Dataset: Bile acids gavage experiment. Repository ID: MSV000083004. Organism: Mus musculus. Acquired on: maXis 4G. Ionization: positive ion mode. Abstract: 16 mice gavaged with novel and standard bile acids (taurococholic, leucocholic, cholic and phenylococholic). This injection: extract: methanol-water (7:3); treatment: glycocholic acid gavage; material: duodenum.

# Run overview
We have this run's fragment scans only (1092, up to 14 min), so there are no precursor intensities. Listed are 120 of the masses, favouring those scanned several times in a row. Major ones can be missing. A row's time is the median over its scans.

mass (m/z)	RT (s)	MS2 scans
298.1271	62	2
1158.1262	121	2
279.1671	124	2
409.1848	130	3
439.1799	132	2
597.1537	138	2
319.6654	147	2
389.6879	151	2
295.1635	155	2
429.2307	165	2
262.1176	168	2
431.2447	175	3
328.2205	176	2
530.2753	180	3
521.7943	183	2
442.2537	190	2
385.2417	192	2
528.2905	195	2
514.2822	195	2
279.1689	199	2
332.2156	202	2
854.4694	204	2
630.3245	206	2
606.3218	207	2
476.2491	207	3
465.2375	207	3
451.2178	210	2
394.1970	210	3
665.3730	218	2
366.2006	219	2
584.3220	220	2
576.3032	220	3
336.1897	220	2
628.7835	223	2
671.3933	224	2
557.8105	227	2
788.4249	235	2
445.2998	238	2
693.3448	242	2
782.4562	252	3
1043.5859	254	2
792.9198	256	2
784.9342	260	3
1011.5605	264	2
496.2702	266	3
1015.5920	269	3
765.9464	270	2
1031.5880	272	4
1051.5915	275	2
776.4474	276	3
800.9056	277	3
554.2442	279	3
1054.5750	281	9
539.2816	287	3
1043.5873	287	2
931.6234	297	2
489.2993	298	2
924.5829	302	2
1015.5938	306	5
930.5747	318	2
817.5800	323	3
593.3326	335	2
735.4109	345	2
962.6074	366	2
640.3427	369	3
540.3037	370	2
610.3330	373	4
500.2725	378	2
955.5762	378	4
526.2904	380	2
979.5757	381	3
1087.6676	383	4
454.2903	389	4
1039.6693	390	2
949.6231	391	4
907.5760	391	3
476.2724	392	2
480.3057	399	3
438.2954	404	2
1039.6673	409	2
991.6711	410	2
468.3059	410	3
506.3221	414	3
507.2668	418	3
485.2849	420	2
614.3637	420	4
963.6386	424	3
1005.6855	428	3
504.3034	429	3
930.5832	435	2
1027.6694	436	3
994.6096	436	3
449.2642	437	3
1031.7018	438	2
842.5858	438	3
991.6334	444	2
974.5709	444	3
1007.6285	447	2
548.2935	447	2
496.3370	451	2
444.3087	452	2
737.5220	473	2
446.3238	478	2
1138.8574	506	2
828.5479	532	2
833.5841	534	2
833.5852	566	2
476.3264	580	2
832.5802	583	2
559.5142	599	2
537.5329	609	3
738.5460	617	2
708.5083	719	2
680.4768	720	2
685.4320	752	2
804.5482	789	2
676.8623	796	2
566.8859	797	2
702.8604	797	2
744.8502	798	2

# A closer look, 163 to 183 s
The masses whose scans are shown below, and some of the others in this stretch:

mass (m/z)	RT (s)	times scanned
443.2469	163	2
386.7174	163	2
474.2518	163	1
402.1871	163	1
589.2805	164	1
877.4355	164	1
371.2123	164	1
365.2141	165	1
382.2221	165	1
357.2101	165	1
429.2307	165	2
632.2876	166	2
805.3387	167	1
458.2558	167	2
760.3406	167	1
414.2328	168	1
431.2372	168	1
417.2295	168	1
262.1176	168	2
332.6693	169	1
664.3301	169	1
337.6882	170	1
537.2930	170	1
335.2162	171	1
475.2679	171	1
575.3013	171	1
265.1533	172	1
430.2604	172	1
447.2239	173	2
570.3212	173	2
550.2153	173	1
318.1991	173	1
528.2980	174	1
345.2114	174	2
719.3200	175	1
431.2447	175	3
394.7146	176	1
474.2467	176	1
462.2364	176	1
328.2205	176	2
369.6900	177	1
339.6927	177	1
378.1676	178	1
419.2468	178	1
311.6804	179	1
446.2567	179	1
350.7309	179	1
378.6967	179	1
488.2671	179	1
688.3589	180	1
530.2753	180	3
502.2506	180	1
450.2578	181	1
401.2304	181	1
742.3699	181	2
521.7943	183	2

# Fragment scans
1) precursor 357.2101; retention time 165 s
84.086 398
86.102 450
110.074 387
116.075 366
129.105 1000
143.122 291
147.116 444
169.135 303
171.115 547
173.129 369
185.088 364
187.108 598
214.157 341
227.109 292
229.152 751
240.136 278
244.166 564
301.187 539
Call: Best ion formula, uncertain: C16H29N4O5+. The call may need more than this one scan.

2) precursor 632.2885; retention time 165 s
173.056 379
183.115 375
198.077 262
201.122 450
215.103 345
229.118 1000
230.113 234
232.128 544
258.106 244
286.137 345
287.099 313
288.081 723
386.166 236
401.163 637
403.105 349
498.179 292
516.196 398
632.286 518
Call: Low-mass fragments fit 173.056 C6H9N2O4+.

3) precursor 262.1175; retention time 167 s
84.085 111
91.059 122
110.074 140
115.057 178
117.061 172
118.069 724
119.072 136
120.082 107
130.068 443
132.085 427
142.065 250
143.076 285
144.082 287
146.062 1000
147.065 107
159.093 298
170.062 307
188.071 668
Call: The ion is C13H16N3O3+. A better scan would help confirm this. Some main peaks are unassigned, so the spectrum may be mixed.

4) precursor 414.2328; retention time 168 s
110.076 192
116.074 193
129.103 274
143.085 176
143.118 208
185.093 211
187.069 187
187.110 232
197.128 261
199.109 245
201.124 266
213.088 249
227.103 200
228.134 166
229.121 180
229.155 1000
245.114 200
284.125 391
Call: Low-mass fragments fit 143.118 C7H15N2O+, 143.085 C11H11+.

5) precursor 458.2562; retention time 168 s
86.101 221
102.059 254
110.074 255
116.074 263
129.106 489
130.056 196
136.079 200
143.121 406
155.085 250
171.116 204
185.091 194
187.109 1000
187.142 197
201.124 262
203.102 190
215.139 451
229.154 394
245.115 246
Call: Low-mass fragments fit 155.085 C12H11+.

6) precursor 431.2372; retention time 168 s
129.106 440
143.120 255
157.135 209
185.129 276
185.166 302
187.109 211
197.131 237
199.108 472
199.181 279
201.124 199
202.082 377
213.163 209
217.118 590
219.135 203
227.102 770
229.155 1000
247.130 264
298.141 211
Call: No annotation.

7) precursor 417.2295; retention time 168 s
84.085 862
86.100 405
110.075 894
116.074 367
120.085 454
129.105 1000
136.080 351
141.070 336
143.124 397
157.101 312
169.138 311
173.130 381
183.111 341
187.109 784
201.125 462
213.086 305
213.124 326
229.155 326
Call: Low-mass fragments fit 157.101 C12H13+, 141.070 C11H9+.

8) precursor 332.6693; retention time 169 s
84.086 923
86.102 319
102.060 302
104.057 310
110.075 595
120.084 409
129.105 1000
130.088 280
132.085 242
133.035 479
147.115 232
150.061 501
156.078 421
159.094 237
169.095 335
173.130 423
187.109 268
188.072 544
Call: No annotation.

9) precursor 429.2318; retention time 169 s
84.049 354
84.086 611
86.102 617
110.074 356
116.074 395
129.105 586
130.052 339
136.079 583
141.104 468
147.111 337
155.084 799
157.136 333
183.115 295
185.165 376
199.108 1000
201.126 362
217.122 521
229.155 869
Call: Best ion formula, uncertain: C19H33N4O7+. A better scan would help confirm this.

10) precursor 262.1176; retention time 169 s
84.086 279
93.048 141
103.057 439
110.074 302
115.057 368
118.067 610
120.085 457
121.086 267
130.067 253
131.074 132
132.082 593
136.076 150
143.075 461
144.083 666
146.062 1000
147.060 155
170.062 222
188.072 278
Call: The ion is C13H16N3O3+. Some main peaks are unassigned, so the spectrum may be mixed.

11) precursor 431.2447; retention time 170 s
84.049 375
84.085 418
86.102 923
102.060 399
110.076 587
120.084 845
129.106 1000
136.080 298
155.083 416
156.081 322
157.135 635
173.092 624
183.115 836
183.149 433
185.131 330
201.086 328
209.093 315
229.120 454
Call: Low-mass fragments fit 173.092 C7H13N2O3+, 156.081 C11H10N+.

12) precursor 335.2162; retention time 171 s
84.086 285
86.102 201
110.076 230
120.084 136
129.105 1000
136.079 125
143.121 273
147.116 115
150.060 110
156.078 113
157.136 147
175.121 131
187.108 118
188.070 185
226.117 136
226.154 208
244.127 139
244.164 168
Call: Not annotated.

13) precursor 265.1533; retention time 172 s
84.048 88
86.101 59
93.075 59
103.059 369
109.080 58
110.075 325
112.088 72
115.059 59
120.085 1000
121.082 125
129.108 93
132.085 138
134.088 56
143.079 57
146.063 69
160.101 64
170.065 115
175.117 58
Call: Likely formula C14H20N2O3 ([M+H]+, ion C14H21N2O3+). Some main peaks are unassigned, so the spectrum may be mixed.

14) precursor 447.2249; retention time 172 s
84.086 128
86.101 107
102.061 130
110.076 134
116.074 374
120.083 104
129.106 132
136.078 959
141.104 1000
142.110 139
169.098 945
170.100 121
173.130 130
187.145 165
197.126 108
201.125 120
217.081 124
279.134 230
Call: No annotation.

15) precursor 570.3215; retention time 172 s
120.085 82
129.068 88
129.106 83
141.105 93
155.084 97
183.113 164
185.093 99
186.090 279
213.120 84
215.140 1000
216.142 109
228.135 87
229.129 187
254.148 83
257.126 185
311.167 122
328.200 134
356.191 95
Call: Likely formula C25H43N7O8 ([M+H]+, ion C25H44N7O8+).

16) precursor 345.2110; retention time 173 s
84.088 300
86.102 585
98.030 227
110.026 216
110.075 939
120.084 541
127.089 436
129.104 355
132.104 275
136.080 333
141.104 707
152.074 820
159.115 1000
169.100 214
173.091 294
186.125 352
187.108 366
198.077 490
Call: The ion is C15H29N4O5+. A better scan would help confirm this. Some main peaks are unassigned, so the spectrum may be mixed.

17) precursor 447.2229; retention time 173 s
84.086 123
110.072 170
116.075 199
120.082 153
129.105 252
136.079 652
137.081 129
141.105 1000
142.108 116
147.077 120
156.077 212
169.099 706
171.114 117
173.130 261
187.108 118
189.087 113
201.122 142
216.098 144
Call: Low-mass fragments fit 147.077 C5H11N2O3+.

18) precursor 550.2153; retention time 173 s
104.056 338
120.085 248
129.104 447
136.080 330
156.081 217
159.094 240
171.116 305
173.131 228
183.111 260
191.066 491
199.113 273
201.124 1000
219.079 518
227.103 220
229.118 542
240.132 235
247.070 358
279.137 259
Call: Low-mass fragments fit 156.081 C11H10N+.

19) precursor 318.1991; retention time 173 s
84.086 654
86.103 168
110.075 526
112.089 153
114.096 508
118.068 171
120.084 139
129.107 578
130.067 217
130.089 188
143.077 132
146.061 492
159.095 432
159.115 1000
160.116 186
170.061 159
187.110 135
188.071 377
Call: Not annotated.

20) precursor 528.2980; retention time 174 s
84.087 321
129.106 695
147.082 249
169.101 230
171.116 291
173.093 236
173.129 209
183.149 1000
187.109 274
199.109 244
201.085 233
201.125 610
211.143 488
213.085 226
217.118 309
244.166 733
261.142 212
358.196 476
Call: Low-mass fragments fit 171.116 C13H15+, 169.101 C13H13+.

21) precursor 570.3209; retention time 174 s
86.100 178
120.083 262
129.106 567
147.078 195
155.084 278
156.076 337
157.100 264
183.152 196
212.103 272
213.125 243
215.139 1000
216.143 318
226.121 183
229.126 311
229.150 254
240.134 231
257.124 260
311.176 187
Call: Likely formula C25H43N7O8 ([M+H]+, ion C25H44N7O8+). A better scan would help confirm this.
Annotated peaks: 156.076 = C6H10N3O2+; 157.100 = C12H13+; 212.103 = C9H14N3O3+; 213.125 = C13H15N3+•; 215.139 = C10H19N2O3+; 240.134 = C11H18N3O3+; 311.176 = C19H23N2O2+

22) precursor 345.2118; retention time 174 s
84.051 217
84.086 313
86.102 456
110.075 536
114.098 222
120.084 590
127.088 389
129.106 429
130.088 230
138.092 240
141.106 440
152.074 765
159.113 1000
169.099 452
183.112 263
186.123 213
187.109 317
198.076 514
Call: The ion is C15H29N4O5+. A better scan would help confirm this. Some main peaks are unassigned, so the spectrum may be mixed.

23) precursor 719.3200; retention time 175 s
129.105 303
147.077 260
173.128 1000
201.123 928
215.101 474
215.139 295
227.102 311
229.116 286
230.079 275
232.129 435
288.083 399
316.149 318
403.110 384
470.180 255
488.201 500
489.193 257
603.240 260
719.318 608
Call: Unassigned.

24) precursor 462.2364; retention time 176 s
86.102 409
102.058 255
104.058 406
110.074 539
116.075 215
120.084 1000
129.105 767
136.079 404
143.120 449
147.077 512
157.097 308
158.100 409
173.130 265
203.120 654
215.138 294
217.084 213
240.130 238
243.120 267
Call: Unassigned.

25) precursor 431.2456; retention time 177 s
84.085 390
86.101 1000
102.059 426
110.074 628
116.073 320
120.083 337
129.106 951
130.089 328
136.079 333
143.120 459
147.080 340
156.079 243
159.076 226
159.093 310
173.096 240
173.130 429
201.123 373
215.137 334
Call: Low-mass fragments fit 159.076 C6H11N2O3+.

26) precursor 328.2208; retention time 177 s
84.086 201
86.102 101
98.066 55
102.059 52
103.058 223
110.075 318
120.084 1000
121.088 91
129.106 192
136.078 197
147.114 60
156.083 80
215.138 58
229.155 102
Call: Best ion formula, uncertain: C16H30N3O4+. A better scan would help confirm this. Some main peaks are unassigned, so the spectrum may be mixed.

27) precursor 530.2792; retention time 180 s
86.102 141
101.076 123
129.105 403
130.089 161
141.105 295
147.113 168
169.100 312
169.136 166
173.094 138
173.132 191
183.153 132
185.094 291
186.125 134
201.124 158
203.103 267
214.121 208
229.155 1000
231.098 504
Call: Likely formula C23H39N5O9 ([M+H]+, ion C23H40N5O9+). A better scan would help confirm this.
Annotated peaks: 147.113 = C6H15N2O2+; 169.100 = C13H13+; 173.094 = C10H11N3+•; 173.132 = C13H17+; 185.094 = C11H11N3+•; 201.124 = C9H17N2O3+; 203.103 = C8H15N2O4+; 214.121 = C12H14N4+•; 229.155 = C11H21N2O3+; 231.098 = C9H15N2O5+

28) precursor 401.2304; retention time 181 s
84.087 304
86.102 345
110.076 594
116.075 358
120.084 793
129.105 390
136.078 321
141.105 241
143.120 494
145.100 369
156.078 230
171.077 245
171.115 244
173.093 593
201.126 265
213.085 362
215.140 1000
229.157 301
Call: Unassigned.

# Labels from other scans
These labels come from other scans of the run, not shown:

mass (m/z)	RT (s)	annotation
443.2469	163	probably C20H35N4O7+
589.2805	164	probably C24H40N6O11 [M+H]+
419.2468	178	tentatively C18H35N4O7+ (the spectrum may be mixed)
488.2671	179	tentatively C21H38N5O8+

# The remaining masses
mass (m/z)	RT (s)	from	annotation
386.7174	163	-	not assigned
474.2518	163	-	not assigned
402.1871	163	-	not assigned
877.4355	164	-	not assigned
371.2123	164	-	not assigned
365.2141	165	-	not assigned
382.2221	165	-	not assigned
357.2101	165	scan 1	tentatively C16H29N4O5+
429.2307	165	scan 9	tentatively C19H33N4O7+
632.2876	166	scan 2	not assigned
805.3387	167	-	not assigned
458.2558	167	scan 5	not assigned
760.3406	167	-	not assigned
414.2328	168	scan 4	not assigned
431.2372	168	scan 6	not assigned
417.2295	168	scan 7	not assigned
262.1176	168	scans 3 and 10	probably C13H16N3O3+ (the spectrum may be mixed)
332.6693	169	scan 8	not assigned
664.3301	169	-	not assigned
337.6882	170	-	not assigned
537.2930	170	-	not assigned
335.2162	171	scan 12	not assigned
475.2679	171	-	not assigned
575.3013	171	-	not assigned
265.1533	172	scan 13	probably C14H20N2O3 [M+H]+ (the spectrum may be mixed)
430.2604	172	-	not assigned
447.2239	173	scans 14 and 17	not assigned
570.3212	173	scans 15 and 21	probably C25H43N7O8 [M+H]+
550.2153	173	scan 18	not assigned
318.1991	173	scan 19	not assigned
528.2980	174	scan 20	not assigned
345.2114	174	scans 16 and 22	probably C15H29N4O5+ (the spectrum may be mixed)
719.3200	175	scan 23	not assigned
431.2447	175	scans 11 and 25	not assigned
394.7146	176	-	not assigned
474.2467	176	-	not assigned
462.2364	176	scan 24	not assigned
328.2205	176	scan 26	tentatively C16H30N3O4+ (the spectrum may be mixed)
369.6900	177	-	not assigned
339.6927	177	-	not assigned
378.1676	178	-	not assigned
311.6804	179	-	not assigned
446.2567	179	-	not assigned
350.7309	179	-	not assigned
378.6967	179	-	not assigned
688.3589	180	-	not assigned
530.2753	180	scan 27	probably C23H39N5O9 [M+H]+
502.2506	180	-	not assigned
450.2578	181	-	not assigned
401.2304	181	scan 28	not assigned
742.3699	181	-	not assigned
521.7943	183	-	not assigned